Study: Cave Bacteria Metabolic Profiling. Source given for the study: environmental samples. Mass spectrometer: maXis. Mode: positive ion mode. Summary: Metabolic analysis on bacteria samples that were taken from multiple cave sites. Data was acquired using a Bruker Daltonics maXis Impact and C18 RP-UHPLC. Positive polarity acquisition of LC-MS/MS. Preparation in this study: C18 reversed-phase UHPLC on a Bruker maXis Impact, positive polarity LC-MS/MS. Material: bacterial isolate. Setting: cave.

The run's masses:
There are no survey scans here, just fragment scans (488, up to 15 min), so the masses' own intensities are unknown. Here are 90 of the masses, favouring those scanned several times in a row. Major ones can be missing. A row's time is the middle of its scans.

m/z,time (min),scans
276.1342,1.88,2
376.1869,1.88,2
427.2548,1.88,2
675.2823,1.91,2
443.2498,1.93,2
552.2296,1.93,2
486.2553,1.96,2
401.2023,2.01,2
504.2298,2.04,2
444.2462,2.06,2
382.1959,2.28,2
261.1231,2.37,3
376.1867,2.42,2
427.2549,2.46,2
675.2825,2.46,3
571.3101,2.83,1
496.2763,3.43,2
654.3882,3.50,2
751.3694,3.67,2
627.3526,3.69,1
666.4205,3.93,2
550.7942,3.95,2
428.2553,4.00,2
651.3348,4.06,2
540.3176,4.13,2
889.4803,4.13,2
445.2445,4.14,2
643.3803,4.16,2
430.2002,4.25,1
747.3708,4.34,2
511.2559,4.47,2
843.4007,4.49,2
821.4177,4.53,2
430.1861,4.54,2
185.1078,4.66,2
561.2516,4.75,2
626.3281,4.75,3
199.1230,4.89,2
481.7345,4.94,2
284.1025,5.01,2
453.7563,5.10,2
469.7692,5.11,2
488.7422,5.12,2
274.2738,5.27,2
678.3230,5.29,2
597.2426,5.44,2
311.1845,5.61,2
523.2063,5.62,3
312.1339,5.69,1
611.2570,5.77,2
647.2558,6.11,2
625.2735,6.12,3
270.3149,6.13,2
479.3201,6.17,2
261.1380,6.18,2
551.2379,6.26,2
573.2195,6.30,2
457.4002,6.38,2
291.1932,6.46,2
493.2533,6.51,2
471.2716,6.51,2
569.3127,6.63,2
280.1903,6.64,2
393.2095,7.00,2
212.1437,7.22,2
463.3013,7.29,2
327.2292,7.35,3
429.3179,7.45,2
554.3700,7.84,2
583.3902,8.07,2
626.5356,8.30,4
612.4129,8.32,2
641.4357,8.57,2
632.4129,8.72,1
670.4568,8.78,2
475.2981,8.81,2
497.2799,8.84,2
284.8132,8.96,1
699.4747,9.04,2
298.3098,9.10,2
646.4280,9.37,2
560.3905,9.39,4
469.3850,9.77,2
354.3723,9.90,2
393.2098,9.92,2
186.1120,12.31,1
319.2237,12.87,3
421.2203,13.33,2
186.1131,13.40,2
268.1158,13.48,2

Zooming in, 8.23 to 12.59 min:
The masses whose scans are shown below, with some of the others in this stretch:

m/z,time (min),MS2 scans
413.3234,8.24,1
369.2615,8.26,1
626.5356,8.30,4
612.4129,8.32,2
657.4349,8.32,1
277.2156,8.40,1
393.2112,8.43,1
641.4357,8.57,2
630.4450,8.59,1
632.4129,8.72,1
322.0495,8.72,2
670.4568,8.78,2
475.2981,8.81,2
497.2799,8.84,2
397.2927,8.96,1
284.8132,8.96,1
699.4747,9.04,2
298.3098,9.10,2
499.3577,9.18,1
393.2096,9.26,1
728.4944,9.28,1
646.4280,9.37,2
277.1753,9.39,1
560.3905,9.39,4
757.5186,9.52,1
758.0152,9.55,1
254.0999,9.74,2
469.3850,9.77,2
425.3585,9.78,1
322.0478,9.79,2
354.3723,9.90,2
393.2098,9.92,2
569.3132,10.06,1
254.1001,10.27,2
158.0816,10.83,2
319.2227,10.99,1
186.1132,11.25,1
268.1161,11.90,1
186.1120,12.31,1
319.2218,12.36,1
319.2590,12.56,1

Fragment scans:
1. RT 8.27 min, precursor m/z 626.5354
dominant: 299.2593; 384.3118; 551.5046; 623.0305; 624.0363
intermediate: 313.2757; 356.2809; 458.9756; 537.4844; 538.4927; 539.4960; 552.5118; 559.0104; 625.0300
Tentative composition C37H72NO6+. Much of the strong signal is not assigned to this ion.

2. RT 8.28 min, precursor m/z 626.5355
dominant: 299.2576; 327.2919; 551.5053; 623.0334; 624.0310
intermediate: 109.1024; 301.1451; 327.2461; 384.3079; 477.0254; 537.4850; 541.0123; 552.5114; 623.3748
Precursor loses C2H5NO2 to 551.5053. Small ions: 109.1024 C8H13+. No formula scored well. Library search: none.

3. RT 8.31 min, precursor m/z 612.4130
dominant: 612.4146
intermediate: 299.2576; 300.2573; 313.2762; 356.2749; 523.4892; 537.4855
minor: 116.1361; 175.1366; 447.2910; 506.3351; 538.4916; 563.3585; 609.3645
No formula scored well. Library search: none.

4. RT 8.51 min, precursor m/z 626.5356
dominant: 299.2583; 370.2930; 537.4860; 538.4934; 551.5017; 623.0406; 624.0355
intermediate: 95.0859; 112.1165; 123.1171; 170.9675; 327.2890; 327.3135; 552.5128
Precursor loses C2H5NO2 to 551.5017. No formula scored well. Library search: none.

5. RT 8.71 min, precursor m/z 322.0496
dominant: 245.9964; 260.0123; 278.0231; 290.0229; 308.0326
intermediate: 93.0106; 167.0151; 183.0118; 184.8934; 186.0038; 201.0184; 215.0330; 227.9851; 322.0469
Precursor loses CH4O to 290.0229. Tentative formulas, best first: C13H12N3O5S+, score 0.49. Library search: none.

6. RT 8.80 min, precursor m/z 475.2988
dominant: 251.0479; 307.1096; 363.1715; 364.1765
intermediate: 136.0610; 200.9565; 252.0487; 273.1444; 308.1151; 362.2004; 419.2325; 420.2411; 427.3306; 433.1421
Tentatively bis(2,4-ditert-butylphenyl) hydrogen phosphate, CC(C)(C)c1ccc(OP(=O)(O)Oc2ccc(C(C)(C)C)cc2C(C)(C)C)c(C(C)(C)C)c1 (C28H43O4P, [M+H]+).
Annotated peaks: 419.2325 C24H36O4P+ (C4H8 lost); 363.1715 C20H28O4P+; 307.1096 C16H20O4P+
Chance of each structure for C28H43O4P [M+H]+: 0.65 bis(2,4-ditert-butylphenyl) hydrogen phosphate, CC(C)(C)c1ccc(OP(=O)(O)Oc2ccc(C(C)(C)C)cc2C(C)(C)C)c(C(C)(C)C)c1; 0.35 other

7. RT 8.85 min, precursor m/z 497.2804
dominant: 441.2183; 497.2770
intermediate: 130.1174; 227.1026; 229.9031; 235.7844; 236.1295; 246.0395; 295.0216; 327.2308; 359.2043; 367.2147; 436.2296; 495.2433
Appears at about the same time as scan 6, and the two masses fit one molecule, C28H43O4P, as [M+H]+ there and [M+Na]+ here. That would make the ion C28H43NaO4P+.

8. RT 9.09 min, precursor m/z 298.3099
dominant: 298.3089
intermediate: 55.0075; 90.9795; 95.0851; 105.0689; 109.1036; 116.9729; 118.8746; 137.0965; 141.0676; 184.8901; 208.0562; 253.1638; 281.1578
Tentative composition C19H40NO+. A better scan would help confirm this.

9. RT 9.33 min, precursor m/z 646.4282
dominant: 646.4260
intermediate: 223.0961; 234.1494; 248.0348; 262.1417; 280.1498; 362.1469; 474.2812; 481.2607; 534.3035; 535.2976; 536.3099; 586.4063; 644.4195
Tentative composition C35H61NNaO8+. A better scan would help confirm this.
Annotated peaks: 586.4063 C33H57NNaO6+ (C2H4O2 lost); 534.3035 C27H45NNaO8+; 474.2812 C25H41NNaO6+; 280.1498 C13H23NNaO4+

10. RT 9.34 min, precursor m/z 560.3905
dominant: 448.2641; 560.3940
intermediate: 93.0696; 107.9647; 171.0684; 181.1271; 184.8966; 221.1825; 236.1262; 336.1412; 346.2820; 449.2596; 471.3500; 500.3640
Ion C31H55NNaO6+, likely [M+Na]+ of C31H55NO6; structure open. A better scan would help confirm this.
Annotated peaks: 560.3940 C31H55NNaO6+ precursor; 448.2641 C23H39NNaO6+; 336.1412 C15H23NNaO6+; 93.0696 C7H9+

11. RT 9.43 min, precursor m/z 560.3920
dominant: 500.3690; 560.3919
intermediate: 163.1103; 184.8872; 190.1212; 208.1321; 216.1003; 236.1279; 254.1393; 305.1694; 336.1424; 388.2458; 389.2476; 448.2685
Ion C31H55NNaO6+, likely [M+Na]+ of C31H55NO6; structure open.
Annotated peaks: 560.3919 C31H55NNaO6+ precursor; 500.3690 C29H51NNaO4+ (C2H4O2 lost); 448.2685 C23H39NNaO6+; 388.2458 C21H35NNaO4+; 336.1424 C15H23NNaO6+; 305.1694 C16H26NaO4+

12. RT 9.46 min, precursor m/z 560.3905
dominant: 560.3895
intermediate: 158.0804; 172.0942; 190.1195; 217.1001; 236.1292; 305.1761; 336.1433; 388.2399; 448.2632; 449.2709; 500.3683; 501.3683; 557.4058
Ion C31H55NNaO6+, likely [M+Na]+ of C31H55NO6; structure open. A better scan would help confirm this.
Annotated peaks: 560.3895 C31H55NNaO6+ precursor; 500.3683 C29H51NNaO4+ (C2H4O2 lost); 448.2632 C23H39NNaO6+; 336.1433 C15H23NNaO6+; 236.1292 C13H18NO3+; 190.1195 C10H17NNaO+; 172.0942 C6H15NNaO3+

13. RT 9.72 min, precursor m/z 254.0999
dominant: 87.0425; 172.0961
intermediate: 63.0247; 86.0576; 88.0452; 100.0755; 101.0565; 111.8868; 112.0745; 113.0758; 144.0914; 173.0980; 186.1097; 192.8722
Tentative composition C10H17NNaO5+.
Annotated peaks: 100.0755 C5H10NO+; 87.0425 C4H7O2+; 63.0247 C5H3+
Chance of each structure for C10H17NO5 [M+Na]+: 0.38 2-[acetyl(2-acetyloxyethyl)amino]ethyl acetate, CC(=O)OCCN(CCOC(C)=O)C(C)=O; 0.62 other

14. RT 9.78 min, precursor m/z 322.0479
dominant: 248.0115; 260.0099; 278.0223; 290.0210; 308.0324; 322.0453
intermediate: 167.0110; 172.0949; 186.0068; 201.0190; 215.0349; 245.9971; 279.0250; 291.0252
Precursor loses CH4O to 290.0210. No formula scored well. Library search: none.

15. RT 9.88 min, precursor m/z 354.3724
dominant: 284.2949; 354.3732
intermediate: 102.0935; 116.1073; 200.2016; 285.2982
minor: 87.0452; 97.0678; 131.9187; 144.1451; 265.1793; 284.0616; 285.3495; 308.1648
Ion C23H48NO+, likely [M+H]+ of C23H47NO; structure open.
Annotated peaks: 354.3732 C23H48NO+ precursor; 284.2949 C18H38NO+ (C5H10 lost); 200.2016 C12H26NO+; 116.1073 C6H14NO+

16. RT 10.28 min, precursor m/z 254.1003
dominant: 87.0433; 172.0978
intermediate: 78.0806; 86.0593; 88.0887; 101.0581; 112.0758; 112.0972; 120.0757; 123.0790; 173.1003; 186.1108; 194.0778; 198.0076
Tentatively 2-[acetyl(2-acetyloxyethyl)amino]ethyl acetate, CC(=O)OCCN(CCOC(C)=O)C(C)=O (C10H17NO5, [M+Na]+). A better scan would help confirm this.
Annotated peaks: 194.0778 C8H13NNaO3+ (C2H4O2 lost); 172.0978 C8H14NO3+ (C2H3NaO2 lost); 112.0758 C6H10NO+; 101.0581 C5H9O2+; 87.0433 C4H7O2+; 86.0593 C4H8NO+
Chance of each structure for C10H17NO5 [M+Na]+: 0.53 2-[acetyl(2-acetyloxyethyl)amino]ethyl acetate, CC(=O)OCCN(CCOC(C)=O)C(C)=O; 0.47 other

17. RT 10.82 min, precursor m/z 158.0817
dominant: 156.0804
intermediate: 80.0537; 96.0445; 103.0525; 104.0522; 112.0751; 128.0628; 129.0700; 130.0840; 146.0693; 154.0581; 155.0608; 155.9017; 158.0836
Tentative composition C7H12NO3+. A better scan would help confirm this. Much of the strong signal is not assigned to this ion.

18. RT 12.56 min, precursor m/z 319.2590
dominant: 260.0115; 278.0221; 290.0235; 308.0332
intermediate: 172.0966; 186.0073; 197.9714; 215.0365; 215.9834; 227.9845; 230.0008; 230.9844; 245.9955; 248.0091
No formula scored well. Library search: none.

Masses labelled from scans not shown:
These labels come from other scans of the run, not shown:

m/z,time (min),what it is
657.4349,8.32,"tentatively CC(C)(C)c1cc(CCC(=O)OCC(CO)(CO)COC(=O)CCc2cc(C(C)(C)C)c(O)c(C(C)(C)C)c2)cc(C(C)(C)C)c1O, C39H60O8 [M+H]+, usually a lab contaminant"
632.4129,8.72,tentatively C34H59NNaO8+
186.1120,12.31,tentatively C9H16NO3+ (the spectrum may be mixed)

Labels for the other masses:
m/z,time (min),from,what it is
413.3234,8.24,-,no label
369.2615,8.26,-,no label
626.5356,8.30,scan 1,tentatively C37H72NO6+ (the spectrum may be mixed)
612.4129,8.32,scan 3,no label
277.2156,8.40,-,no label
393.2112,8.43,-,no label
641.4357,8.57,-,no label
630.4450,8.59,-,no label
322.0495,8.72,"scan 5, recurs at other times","no label (perhaps background, or a peak's tail)"
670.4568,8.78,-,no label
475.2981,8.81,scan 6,"tentatively bis(2,4-ditert-butylphenyl) hydrogen phosphate, C28H43O4P [M+H]+, usually a lab contaminant"
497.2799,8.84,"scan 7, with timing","probably [M+Na]+ of the molecule that gives 475.2981 (C28H43O4P), usually a lab contaminant"
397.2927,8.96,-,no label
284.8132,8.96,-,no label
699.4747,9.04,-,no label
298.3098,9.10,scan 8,tentatively C19H40NO+
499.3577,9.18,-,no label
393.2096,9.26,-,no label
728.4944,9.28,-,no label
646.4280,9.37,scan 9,tentatively C35H61NNaO8+
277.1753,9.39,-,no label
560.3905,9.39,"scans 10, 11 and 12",probably C31H55NO6 [M+Na]+
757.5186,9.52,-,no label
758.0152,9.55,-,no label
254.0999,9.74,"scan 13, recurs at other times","tentatively C10H17NNaO5+ (perhaps background, or a peak's tail)"
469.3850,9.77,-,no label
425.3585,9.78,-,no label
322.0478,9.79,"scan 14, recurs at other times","no label (perhaps background, or a peak's tail)"
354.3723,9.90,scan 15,probably C23H47NO [M+H]+
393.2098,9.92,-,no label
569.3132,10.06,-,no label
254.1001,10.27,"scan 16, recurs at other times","tentatively 2-[acetyl(2-acetyloxyethyl)amino]ethyl acetate, C10H17NO5 [M+Na]+, usually a lab contaminant (perhaps background, or a peak's tail)"
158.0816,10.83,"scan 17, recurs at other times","tentatively C7H12NO3+ (the spectrum may be mixed) (perhaps background, or a peak's tail)"
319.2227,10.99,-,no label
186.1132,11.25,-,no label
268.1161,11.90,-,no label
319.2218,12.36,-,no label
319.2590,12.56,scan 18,no label

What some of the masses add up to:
- At 8.81 min, 2 masses probably come from one molecule, tentatively bis(2,4-ditert-butylphenyl) hydrogen phosphate (C28H43O4P), usually a lab contaminant: 475.2981 [M+H]+ and 497.2799 [M+Na]+.